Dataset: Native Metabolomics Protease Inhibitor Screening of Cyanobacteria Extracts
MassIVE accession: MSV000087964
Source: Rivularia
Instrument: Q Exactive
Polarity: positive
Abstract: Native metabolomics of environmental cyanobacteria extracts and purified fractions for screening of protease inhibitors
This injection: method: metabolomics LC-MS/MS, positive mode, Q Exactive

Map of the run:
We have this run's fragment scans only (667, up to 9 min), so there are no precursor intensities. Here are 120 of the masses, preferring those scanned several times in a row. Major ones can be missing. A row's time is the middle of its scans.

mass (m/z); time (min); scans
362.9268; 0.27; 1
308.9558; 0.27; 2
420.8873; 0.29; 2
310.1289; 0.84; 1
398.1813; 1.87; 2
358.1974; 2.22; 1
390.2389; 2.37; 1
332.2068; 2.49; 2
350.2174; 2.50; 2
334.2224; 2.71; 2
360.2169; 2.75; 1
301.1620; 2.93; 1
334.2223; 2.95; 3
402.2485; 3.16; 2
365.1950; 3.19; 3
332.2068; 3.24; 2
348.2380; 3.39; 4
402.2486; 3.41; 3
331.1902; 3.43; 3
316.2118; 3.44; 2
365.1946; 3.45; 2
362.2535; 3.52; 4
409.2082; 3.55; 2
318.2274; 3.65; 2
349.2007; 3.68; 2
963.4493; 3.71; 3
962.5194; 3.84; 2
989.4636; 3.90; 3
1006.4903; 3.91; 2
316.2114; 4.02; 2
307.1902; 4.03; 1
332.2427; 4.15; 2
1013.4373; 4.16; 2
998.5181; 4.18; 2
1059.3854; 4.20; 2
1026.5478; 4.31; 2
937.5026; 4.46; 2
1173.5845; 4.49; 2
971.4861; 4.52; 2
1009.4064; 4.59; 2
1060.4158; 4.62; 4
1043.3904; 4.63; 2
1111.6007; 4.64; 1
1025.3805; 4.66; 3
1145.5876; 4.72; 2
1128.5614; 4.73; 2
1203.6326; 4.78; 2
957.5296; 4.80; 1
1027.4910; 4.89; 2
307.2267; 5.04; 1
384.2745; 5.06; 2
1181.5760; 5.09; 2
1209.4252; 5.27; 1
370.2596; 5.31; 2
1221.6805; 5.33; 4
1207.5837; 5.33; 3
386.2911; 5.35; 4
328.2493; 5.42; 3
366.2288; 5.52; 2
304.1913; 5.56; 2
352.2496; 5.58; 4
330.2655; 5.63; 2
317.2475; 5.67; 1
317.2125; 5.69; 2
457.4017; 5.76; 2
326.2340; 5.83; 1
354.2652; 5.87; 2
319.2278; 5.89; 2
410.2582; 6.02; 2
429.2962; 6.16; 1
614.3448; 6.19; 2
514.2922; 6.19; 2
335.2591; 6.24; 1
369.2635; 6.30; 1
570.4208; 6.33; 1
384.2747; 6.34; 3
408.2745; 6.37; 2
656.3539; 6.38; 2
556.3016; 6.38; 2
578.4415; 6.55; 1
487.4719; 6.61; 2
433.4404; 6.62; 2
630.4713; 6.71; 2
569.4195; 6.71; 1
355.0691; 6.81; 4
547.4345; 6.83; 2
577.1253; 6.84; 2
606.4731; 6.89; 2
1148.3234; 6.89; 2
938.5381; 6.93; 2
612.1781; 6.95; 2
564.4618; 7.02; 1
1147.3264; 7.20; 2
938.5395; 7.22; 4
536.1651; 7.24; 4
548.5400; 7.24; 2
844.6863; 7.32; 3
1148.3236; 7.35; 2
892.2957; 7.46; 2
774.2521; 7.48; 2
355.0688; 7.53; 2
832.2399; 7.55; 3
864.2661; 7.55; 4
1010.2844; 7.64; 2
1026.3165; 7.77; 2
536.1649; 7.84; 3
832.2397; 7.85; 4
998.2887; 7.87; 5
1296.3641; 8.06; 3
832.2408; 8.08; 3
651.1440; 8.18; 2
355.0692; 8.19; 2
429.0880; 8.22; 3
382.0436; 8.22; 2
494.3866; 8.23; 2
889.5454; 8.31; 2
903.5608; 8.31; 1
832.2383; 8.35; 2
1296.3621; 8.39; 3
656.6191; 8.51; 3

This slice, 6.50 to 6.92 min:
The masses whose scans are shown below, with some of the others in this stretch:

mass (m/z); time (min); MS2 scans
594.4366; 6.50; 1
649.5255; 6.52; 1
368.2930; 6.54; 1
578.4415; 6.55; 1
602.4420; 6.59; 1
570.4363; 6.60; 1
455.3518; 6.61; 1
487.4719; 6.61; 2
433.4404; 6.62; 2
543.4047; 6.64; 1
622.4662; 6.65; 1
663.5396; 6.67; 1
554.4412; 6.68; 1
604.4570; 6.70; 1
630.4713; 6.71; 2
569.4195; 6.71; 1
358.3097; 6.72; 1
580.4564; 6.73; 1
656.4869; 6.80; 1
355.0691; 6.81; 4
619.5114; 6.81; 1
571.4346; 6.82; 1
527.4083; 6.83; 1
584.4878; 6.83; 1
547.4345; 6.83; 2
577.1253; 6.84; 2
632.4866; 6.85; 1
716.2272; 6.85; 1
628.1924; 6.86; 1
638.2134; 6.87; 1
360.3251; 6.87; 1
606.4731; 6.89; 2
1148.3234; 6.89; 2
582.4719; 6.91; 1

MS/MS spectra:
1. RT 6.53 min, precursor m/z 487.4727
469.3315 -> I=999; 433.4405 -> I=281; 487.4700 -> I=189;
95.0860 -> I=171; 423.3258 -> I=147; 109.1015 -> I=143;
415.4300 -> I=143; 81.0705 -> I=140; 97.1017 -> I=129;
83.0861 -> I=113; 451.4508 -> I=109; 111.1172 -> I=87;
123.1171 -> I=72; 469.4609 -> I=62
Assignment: Ion formula probably C30H63O4+. Confidence 0.57.
Annotated peaks: 81.0705 C6H9+ | 83.0861 C6H11+ | 95.0860 C7H11+ | 97.1017 C7H13+ | 109.1015 C8H13+ | 111.1172 C8H15+ | 123.1171 C9H15+ | 415.4300 C30H55+ | 433.4405 C30H57O+ (loss of 3 H2O) | 451.4508 C30H59O2+ (loss of 2 H2O) | 469.4609 C30H61O3+ (loss of H2O) | 487.4700 C30H63O4+ (precursor)

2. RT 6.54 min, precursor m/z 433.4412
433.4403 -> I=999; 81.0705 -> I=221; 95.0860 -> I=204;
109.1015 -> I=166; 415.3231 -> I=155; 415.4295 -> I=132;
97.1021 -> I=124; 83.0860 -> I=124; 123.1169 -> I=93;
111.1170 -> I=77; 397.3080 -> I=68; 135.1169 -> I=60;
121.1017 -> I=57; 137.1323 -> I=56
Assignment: Composition C30H57O+; not identified further. Confidence 0.98.
Annotated peaks: 81.0705 C6H9+ | 83.0860 C6H11+ | 95.0860 C7H11+ | 97.1021 C7H13+ | 109.1015 C8H13+ | 111.1170 C8H15+ | 121.1017 C9H13+ | 123.1169 C9H15+ | 135.1169 C10H15+ | 137.1323 C10H17+ | 415.4295 C30H55+ (loss of H2O) | 433.4403 C30H57O+ (precursor)

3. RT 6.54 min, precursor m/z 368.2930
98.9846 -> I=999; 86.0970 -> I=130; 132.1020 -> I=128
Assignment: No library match. Formula: undetermined. Small ions: 132.1020 C6H14NO2+, 86.0970 C5H12N+.

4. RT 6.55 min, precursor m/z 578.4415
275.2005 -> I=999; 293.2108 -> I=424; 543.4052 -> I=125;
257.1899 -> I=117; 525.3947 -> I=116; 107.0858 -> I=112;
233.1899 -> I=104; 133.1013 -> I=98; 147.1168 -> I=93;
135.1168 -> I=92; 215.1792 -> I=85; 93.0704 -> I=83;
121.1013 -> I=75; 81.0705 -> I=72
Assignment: Ion formula probably C34H60NO6+. Confidence 0.83.
Annotated peaks: 81.0705 C6H9+ | 93.0704 C7H9+ | 107.0858 C8H11+ | 121.1013 C9H13+ | 133.1013 C10H13+ | 135.1168 C10H15+ | 147.1168 C11H15+ | 215.1792 C16H23+ | 233.1899 C16H25O+ | 257.1899 C18H25O+ | 275.2005 C18H27O2+ | 293.2108 C18H29O3+ | 525.3947 C34H53O4+ (loss of 2 H2O + NH3) | 543.4052 C34H55O5+ (loss of H2O + NH3)

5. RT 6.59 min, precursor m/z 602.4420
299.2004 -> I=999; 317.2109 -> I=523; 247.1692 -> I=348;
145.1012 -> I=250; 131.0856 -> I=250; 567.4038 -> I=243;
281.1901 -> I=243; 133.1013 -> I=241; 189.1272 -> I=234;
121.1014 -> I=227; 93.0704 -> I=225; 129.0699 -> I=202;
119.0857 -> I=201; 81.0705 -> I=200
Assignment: Ion formula probably C36H60NO6+. Confidence 0.83.
Annotated peaks: 81.0705 C6H9+ | 93.0704 C7H9+ | 119.0857 C9H11+ | 121.1014 C9H13+ | 129.0699 C10H9+ | 131.0856 C10H11+ | 133.1013 C10H13+ | 145.1012 C11H13+ | 189.1272 C13H17O+ | 247.1692 C16H23O2+ | 281.1901 C20H25O+ | 299.2004 C20H27O2+ | 317.2109 C20H29O3+ | 567.4038 C36H55O5+ (loss of H2O + NH3)

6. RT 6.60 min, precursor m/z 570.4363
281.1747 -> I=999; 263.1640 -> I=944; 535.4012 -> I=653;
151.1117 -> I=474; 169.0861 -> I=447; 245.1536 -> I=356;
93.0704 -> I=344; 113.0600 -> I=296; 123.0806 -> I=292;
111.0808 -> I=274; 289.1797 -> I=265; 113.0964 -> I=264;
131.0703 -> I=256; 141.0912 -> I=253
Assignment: Ion formula probably C32H60NO7+. Confidence 0.64.
Annotated peaks: 93.0704 C7H9+ | 111.0808 C7H11O+ | 113.0600 C6H9O2+ | 113.0964 C7H13O+ | 123.0806 C8H11O+ | 131.0703 C6H11O3+ | 141.0912 C8H13O2+ | 151.1117 C10H15O+ | 169.0861 C9H13O3+ | 245.1536 C16H21O2+ | 263.1640 C16H23O3+ | 281.1747 C16H25O4+ | 289.1797 C18H25O3+ | 535.4012 C32H55O6+ (loss of H2O + NH3)

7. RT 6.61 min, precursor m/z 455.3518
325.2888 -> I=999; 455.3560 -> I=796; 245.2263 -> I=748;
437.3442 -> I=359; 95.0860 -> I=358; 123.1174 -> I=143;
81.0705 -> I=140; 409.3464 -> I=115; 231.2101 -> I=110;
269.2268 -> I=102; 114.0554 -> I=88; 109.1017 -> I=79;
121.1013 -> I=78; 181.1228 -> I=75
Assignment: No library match. Formula: undetermined. Neutral losses: CH2O2 to 409.3464. Small ions: 123.1174 C9H15+, 121.1013 C9H13+, 114.0554 C5H8NO2+, 109.1017 C8H13+, 95.0860 C7H11+, 81.0705 C6H9+.

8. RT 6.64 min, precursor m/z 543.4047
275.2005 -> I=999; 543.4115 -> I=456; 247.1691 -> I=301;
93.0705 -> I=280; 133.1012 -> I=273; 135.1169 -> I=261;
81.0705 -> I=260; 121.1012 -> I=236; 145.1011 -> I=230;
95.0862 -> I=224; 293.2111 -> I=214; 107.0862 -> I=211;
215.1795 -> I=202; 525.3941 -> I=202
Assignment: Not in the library, but it fragments like a known compound (COC(=O)C1(C)CCC2(C)CCC3(C)C(=C2C1)CC(=O)C1C2(C)CCC(O)C(C)(C)C2CCC13C) offset by +58.0419 = +C3H6O. That gives C34H54O5 ([M+H]+). Treat the relationship as a lead only.
Annotated peaks: 81.0705 C6H9+ | 93.0705 C7H9+ | 95.0862 C7H11+ | 107.0862 C8H11+ | 121.1012 C9H13+ | 133.1012 C10H13+ | 135.1169 C10H15+ | 145.1011 C11H13+ | 275.2005 C18H27O2+ | 293.2111 C18H29O3+

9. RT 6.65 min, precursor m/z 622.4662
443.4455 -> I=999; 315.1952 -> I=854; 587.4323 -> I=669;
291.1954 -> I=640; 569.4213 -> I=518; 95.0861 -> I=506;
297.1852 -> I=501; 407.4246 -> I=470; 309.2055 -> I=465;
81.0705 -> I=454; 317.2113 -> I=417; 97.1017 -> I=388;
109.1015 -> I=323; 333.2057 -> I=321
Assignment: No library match. Tentative formulas, best first: C36H64NO7+ 0.41. Small ions: 109.1015 C8H13+, 97.1017 C7H13+, 95.0861 C7H11+, 81.0705 C6H9+.

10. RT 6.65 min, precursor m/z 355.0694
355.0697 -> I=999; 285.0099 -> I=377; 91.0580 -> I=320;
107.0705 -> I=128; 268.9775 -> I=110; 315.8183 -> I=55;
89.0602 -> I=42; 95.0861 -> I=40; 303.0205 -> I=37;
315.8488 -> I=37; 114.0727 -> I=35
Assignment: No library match. Formula: undetermined. Small ions: 107.0705 C4H11O3+, 95.0861 C7H11+, 89.0602 C4H9O2+.

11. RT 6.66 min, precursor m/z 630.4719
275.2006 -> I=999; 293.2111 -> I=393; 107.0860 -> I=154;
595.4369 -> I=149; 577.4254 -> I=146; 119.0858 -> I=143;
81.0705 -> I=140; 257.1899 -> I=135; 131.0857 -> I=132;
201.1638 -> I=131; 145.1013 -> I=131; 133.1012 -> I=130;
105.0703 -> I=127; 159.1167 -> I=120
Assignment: Ion formula probably C38H64NO6+. Confidence 0.63.
Annotated peaks: 81.0705 C6H9+ | 105.0703 C8H9+ | 107.0860 C8H11+ | 119.0858 C9H11+ | 131.0857 C10H11+ | 133.1012 C10H13+ | 145.1013 C11H13+ | 159.1167 C12H15+ | 201.1638 C15H21+ | 257.1899 C18H25O+ | 275.2006 C18H27O2+ | 293.2111 C18H29O3+ | 577.4254 C38H57O4+ (loss of 2 H2O + NH3) | 595.4369 C38H59O5+ (loss of H2O + NH3)

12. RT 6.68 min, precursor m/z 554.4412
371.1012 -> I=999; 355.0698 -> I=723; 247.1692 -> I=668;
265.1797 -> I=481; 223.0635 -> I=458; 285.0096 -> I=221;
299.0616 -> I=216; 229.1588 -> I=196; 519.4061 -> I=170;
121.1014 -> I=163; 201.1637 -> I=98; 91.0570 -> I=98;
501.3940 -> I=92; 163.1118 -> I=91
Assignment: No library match. Formula: undetermined. Neutral losses: H2O + NH3 to 519.4061. Small ions: 163.1118 C11H15O+, 121.1014 C9H13+.

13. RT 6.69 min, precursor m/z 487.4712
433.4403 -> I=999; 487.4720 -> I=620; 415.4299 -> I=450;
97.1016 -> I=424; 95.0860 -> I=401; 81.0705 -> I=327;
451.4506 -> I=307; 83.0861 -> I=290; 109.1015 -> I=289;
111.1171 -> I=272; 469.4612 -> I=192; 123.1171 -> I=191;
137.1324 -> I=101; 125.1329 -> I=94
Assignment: Composition C30H63O4+; not identified further. Confidence 1.00.
Annotated peaks: 81.0705 C6H9+ | 83.0861 C6H11+ | 95.0860 C7H11+ | 97.1016 C7H13+ | 109.1015 C8H13+ | 111.1171 C8H15+ | 123.1171 C9H15+ | 125.1329 C9H17+ | 137.1324 C10H17+ | 415.4299 C30H55+ | 433.4403 C30H57O+ (loss of 3 H2O) | 451.4506 C30H59O2+ (loss of 2 H2O) | 469.4612 C30H61O3+ (loss of H2O) | 487.4720 C30H63O4+ (precursor)

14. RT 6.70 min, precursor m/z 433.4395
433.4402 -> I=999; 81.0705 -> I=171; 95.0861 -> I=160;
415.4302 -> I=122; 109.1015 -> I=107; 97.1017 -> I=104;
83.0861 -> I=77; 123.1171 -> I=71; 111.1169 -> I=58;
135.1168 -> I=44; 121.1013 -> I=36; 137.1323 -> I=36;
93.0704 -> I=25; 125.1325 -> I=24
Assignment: Composition C30H57O+; not identified further. Confidence 0.98.
Annotated peaks: 81.0705 C6H9+ | 83.0861 C6H11+ | 93.0704 C7H9+ | 95.0861 C7H11+ | 97.1017 C7H13+ | 109.1015 C8H13+ | 111.1169 C8H15+ | 121.1013 C9H13+ | 123.1171 C9H15+ | 125.1325 C9H17+ | 135.1168 C10H15+ | 137.1323 C10H17+ | 415.4302 C30H55+ (loss of H2O) | 433.4402 C30H57O+ (precursor)

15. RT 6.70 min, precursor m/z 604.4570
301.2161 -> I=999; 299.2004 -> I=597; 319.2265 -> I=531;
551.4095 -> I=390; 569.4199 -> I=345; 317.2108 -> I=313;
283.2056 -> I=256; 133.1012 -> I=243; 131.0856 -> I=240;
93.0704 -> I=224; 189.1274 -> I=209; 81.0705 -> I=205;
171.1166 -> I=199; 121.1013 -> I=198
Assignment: Ion formula probably C36H62NO6+. Confidence 0.82.
Annotated peaks: 81.0705 C6H9+ | 93.0704 C7H9+ | 121.1013 C9H13+ | 131.0856 C10H11+ | 133.1012 C10H13+ | 171.1166 C13H15+ | 189.1274 C13H17O+ | 283.2056 C20H27O+ | 299.2004 C20H27O2+ | 301.2161 C20H29O2+ | 317.2108 C20H29O3+ | 319.2265 C20H31O3+ | 551.4095 C36H55O4+ (loss of 2 H2O + NH3) | 569.4199 C36H57O5+ (loss of H2O + NH3)

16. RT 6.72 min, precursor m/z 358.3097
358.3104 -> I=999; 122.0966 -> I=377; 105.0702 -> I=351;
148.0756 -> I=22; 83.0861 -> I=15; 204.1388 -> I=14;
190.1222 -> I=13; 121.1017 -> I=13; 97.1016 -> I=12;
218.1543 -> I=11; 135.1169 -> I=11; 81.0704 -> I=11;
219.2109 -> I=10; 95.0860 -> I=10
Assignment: C24H40NO+; most likely C24H39NO as [M+H]+. No structure assigned. Confidence 0.96.
Annotated peaks: 83.0861 C6H11+ | 105.0702 C8H9+ | 122.0966 C8H12N+ | 148.0756 C9H10NO+ | 358.3104 C24H40NO+ (precursor)

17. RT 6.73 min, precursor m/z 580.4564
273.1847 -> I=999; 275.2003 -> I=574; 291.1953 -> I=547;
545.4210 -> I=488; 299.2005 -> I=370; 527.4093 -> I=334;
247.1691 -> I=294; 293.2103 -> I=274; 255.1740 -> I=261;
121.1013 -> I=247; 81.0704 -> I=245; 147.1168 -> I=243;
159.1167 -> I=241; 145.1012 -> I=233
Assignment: Ion formula probably C34H62NO6+. Confidence 0.61.
Annotated peaks: 81.0704 C6H9+ | 121.1013 C9H13+ | 145.1012 C11H13+ | 147.1168 C11H15+ | 159.1167 C12H15+ | 247.1691 C16H23O2+ | 255.1740 C18H23O+ | 273.1847 C18H25O2+ | 275.2003 C18H27O2+ | 291.1953 C18H27O3+ | 293.2103 C18H29O3+ | 299.2005 C20H27O2+ | 527.4093 C34H55O4+ (loss of 2 H2O + NH3) | 545.4210 C34H57O5+ (loss of H2O + NH3)

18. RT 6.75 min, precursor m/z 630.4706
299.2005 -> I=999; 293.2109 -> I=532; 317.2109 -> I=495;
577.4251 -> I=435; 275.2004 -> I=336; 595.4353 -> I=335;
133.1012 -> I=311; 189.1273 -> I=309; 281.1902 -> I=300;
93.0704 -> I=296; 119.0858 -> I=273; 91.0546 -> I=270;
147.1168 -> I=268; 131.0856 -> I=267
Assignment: Ion formula probably C38H64NO6+. Confidence 0.63.
Annotated peaks: 91.0546 C7H7+ | 93.0704 C7H9+ | 119.0858 C9H11+ | 131.0856 C10H11+ | 133.1012 C10H13+ | 147.1168 C11H15+ | 189.1273 C13H17O+ | 275.2004 C18H27O2+ | 281.1902 C20H25O+ | 293.2109 C18H29O3+ | 299.2005 C20H27O2+ | 317.2109 C20H29O3+ | 577.4251 C38H57O4+ (loss of 2 H2O + NH3) | 595.4353 C38H59O5+ (loss of H2O + NH3)

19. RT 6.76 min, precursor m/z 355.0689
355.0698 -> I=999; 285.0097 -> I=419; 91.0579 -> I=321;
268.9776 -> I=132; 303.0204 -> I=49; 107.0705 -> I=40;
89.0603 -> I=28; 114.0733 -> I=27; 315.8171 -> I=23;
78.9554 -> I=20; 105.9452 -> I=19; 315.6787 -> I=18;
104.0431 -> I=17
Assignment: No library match. Formula: undetermined. Small ions: 107.0705 C4H11O3+, 89.0603 C4H9O2+.

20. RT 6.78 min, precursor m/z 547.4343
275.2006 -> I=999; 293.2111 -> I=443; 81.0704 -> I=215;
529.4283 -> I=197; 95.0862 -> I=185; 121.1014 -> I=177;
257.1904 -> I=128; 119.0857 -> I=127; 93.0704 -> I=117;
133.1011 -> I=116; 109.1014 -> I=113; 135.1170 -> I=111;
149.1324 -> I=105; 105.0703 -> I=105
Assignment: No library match. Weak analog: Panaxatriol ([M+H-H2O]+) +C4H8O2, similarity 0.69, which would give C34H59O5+. Tentative formulas, best first: C34H59O5+ 0.58. If C34H59O5+: assigned ions: 293.2111 C18H29O3+, 275.2006 C18H27O2+, 257.1904 C18H25O+, 149.1324 C11H17+, 135.1170 C10H15+, 133.1011 C10H13+, 121.1014 C9H13+, 119.0857 C9H11+, 109.1014 C8H13+, 105.0703 C8H9+, 95.0862 C7H11+, 93.0704 C7H9+, 81.0704 C6H9+.

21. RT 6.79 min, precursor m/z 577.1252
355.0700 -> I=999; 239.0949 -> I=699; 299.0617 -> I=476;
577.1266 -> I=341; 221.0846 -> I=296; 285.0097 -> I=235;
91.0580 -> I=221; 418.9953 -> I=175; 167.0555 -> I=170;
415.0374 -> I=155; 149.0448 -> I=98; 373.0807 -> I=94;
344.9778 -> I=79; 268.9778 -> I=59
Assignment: Likely siloxane background ion. Confidence 0.95.

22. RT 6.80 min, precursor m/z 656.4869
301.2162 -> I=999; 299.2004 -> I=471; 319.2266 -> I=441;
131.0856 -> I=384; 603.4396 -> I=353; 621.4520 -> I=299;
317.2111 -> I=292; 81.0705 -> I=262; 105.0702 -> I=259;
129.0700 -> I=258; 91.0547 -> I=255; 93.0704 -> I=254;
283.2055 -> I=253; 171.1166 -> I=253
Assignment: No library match. Tentative formulas, best first: C40H66NO6+ 0.29. Neutral losses: H2O + NH3 to 621.4520. Small ions: 171.1166 C13H15+, 131.0856 C10H11+, 129.0700 C10H9+, 105.0702 C8H9+, 93.0704 C7H9+, 91.0547 C7H7+, 81.0705 C6H9+.

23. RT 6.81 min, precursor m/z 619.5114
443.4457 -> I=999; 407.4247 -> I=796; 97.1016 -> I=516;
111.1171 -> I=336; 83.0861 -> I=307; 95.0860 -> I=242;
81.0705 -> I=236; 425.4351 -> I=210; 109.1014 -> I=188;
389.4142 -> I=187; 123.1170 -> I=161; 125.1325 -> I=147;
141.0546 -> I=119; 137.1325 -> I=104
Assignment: C35H71O8+; most likely C35H70O8 as [M+H]+. No structure assigned. Confidence 0.95.
Annotated peaks: 81.0705 C6H9+ | 83.0861 C6H11+ | 95.0860 C7H11+ | 97.1016 C7H13+ | 109.1014 C8H13+ | 111.1171 C8H15+ | 123.1170 C9H15+ | 125.1325 C9H17+ | 137.1325 C10H17+ | 141.0546 C7H9O3+ | 407.4247 C28H55O+ | 425.4351 C28H57O2+ (loss of C7H14O6) | 443.4457 C28H59O3+ (loss of C7H12O5)

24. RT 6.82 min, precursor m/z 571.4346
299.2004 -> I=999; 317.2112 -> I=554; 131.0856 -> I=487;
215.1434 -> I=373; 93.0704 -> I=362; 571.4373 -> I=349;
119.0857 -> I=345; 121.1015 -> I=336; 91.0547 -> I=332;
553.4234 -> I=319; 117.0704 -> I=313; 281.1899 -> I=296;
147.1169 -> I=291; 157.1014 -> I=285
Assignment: Formula only (level 4): ion C36H59O5+; adduct uncertain.
Annotated peaks: 91.0547 C7H7+ | 93.0704 C7H9+ | 117.0704 C9H9+ | 119.0857 C9H11+ | 121.1015 C9H13+ | 131.0856 C10H11+ | 147.1169 C11H15+ | 157.1014 C12H13+ | 215.1434 C15H19O+ | 281.1899 C20H25O+ | 299.2004 C20H27O2+ | 317.2112 C20H29O3+ | 553.4234 C36H57O4+ (loss of H2O) | 571.4373 C36H59O5+ (precursor)

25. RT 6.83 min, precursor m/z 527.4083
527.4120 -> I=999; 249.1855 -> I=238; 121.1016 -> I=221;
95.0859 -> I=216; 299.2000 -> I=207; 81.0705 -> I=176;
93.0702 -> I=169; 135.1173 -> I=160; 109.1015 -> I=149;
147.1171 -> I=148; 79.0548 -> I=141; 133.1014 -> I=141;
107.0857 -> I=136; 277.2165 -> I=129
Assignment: Ion formula probably C34H55O4+. Confidence 0.63.
Annotated peaks: 79.0548 C6H7+ | 81.0705 C6H9+ | 93.0702 C7H9+ | 95.0859 C7H11+ | 107.0857 C8H11+ | 109.1015 C8H13+ | 121.1016 C9H13+ | 133.1014 C10H13+ | 135.1173 C10H15+ | 147.1171 C11H15+ | 249.1855 C16H25O2+ | 277.2165 C18H29O2+ | 299.2000 C20H27O2+ | 527.4120 C34H55O4+ (precursor)

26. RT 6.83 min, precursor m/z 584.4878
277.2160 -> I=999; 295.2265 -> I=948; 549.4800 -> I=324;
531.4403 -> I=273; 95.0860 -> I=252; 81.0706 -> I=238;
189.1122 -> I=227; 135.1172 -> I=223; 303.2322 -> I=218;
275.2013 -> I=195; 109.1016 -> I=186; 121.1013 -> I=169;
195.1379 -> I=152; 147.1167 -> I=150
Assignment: Ion formula probably C34H66NO6+. Confidence 0.54.
Annotated peaks: 81.0706 C6H9+ | 95.0860 C7H11+ | 109.1016 C8H13+ | 121.1013 C9H13+ | 135.1172 C10H15+ | 147.1167 C11H15+ | 189.1122 C9H17O4+ | 195.1379 C12H19O2+ | 275.2013 C18H27O2+ | 277.2160 C18H29O2+ | 295.2265 C18H31O3+ | 303.2322 C20H31O2+ | 531.4403 C34H59O4+ (loss of 2 H2O + NH3)

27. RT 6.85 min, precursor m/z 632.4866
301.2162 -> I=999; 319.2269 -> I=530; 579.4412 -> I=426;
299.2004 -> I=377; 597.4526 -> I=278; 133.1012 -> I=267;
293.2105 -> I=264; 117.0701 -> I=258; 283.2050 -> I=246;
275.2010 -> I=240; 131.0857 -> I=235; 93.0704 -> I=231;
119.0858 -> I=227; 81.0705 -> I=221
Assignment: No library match. Tentative formulas, best first: C38H66NO6+ 0.26. Small ions: 133.1012 C10H13+, 131.0857 C10H11+, 119.0858 C9H11+, 117.0701 C9H9+, 93.0704 C7H9+, 81.0705 C6H9+.

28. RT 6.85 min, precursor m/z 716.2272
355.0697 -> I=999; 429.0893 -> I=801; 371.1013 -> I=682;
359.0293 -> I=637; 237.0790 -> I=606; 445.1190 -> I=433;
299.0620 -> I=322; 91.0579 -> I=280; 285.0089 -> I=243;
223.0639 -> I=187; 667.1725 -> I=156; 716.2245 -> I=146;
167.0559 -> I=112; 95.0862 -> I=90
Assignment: Likely siloxane background ion. Confidence 0.95.

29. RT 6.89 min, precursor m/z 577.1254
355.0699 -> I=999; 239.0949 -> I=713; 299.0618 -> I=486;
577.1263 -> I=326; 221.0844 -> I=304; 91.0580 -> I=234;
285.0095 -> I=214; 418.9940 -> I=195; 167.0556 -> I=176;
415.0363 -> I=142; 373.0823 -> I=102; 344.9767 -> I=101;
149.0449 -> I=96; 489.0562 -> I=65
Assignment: Likely siloxane background ion. Confidence 0.95.

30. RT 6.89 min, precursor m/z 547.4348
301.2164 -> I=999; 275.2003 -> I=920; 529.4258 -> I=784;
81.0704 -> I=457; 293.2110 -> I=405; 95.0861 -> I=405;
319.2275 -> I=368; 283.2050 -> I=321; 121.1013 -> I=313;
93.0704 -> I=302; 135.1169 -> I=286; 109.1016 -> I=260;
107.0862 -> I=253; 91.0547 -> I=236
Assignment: Precursor ion composition C34H59O5+; no structure assigned.
Annotated peaks: 81.0704 C6H9+ | 91.0547 C7H7+ | 93.0704 C7H9+ | 95.0861 C7H11+ | 107.0862 C8H11+ | 109.1016 C8H13+ | 121.1013 C9H13+ | 135.1169 C10H15+ | 275.2003 C18H27O2+ | 283.2050 C20H27O+ | 293.2110 C18H29O3+ | 301.2164 C20H29O2+ | 319.2275 C20H31O3+ | 529.4258 C34H57O4+ (loss of H2O)

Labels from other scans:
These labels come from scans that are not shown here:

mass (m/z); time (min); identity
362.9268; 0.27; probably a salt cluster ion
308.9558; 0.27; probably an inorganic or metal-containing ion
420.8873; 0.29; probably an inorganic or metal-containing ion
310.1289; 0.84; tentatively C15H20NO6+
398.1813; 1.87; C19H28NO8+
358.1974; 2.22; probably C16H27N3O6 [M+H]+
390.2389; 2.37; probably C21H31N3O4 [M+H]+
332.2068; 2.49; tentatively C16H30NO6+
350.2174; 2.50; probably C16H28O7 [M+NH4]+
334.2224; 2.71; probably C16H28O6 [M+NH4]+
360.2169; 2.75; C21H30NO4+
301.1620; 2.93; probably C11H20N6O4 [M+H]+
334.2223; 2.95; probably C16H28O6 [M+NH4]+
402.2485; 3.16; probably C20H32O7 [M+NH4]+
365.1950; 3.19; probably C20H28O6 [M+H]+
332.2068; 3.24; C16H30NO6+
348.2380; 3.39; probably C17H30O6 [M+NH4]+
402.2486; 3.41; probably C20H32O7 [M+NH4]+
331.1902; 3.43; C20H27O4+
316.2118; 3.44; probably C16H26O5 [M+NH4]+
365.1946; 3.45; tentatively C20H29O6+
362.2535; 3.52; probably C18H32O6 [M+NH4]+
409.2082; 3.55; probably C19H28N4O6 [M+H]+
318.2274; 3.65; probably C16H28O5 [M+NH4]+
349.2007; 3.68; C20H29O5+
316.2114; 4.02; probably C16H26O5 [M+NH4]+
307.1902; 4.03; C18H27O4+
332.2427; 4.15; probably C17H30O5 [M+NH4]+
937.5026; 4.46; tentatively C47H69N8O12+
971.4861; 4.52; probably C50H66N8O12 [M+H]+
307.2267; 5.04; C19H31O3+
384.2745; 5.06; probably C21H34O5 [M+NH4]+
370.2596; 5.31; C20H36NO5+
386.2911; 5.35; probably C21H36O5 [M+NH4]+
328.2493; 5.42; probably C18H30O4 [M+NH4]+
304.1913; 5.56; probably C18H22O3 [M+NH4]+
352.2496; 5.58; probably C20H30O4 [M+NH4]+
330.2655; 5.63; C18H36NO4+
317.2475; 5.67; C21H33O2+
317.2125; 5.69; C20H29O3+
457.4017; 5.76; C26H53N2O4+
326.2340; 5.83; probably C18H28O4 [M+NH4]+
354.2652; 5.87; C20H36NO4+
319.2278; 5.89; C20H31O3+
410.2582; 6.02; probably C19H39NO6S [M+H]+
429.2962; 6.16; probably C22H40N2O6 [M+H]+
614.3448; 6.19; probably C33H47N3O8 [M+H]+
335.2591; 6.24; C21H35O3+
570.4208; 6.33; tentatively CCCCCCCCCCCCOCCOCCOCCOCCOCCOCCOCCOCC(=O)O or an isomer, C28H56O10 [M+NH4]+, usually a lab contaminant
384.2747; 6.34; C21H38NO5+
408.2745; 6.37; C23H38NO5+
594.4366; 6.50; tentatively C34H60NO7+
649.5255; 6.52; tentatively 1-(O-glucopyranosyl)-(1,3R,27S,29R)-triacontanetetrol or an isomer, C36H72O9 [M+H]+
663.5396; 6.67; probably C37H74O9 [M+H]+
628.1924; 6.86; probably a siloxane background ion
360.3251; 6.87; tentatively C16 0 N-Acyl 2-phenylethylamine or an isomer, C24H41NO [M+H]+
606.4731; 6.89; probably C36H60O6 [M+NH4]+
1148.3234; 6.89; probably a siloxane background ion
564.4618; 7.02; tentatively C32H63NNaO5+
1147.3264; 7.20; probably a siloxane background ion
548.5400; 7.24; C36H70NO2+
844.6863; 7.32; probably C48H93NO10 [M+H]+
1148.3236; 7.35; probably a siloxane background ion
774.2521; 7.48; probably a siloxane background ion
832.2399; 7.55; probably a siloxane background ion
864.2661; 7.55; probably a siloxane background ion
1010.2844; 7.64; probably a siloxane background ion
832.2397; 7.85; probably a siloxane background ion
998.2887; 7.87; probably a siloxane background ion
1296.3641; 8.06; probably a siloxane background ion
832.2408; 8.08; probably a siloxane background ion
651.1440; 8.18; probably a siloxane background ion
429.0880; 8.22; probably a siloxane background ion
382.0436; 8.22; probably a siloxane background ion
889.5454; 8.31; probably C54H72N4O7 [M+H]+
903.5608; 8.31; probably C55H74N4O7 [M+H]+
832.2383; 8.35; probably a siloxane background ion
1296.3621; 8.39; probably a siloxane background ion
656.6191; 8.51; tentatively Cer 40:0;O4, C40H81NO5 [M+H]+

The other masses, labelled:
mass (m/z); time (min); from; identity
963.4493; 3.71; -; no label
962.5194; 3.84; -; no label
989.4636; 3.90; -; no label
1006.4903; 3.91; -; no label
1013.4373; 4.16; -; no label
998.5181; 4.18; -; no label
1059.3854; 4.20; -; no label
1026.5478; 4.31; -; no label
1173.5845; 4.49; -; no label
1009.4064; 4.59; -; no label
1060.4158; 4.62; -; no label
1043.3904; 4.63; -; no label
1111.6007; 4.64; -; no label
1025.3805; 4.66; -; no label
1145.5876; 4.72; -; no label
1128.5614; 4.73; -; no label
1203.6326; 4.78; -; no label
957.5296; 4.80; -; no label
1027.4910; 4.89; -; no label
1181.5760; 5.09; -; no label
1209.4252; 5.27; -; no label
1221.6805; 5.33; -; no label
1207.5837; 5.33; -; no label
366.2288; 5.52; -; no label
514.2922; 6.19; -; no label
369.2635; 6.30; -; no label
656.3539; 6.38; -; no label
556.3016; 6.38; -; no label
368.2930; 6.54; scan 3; no label
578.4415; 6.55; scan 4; tentatively C34H60NO6+
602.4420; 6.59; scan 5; tentatively C36H60NO6+
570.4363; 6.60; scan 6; tentatively C32H60NO7+
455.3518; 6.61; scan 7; no label
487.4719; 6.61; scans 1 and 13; tentatively C30H63O4+
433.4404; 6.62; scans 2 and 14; C30H57O+
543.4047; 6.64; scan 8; probably C34H54O5 [M+H]+
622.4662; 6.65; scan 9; no label
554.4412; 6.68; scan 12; no label
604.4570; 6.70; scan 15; tentatively C36H62NO6+
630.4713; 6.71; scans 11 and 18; tentatively C38H64NO6+
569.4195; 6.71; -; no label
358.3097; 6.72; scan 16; probably C24H39NO [M+H]+
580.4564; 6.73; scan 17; tentatively C34H62NO6+
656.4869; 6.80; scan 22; no label
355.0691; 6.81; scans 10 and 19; no label
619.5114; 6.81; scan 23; probably C35H70O8 [M+H]+
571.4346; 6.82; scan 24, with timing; probably [M+H-H2O]+ of the molecule that gives 606.4731 (C36H60O6)
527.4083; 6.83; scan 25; tentatively C34H55O4+
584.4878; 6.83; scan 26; tentatively C34H66NO6+
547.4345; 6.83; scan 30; C34H59O5+
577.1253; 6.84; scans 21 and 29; probably a siloxane background ion
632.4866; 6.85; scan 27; no label
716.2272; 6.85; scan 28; probably a siloxane background ion
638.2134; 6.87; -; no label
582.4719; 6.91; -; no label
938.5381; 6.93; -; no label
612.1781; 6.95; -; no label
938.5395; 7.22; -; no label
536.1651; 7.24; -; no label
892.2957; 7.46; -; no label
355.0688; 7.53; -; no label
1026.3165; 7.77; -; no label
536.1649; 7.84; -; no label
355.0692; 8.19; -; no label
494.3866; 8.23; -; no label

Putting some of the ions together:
- At 6.89 min, 2 masses probably come from one molecule, C36H60O6: 606.4731 [M+NH4]+ and 571.4346 [M+H-H2O]+.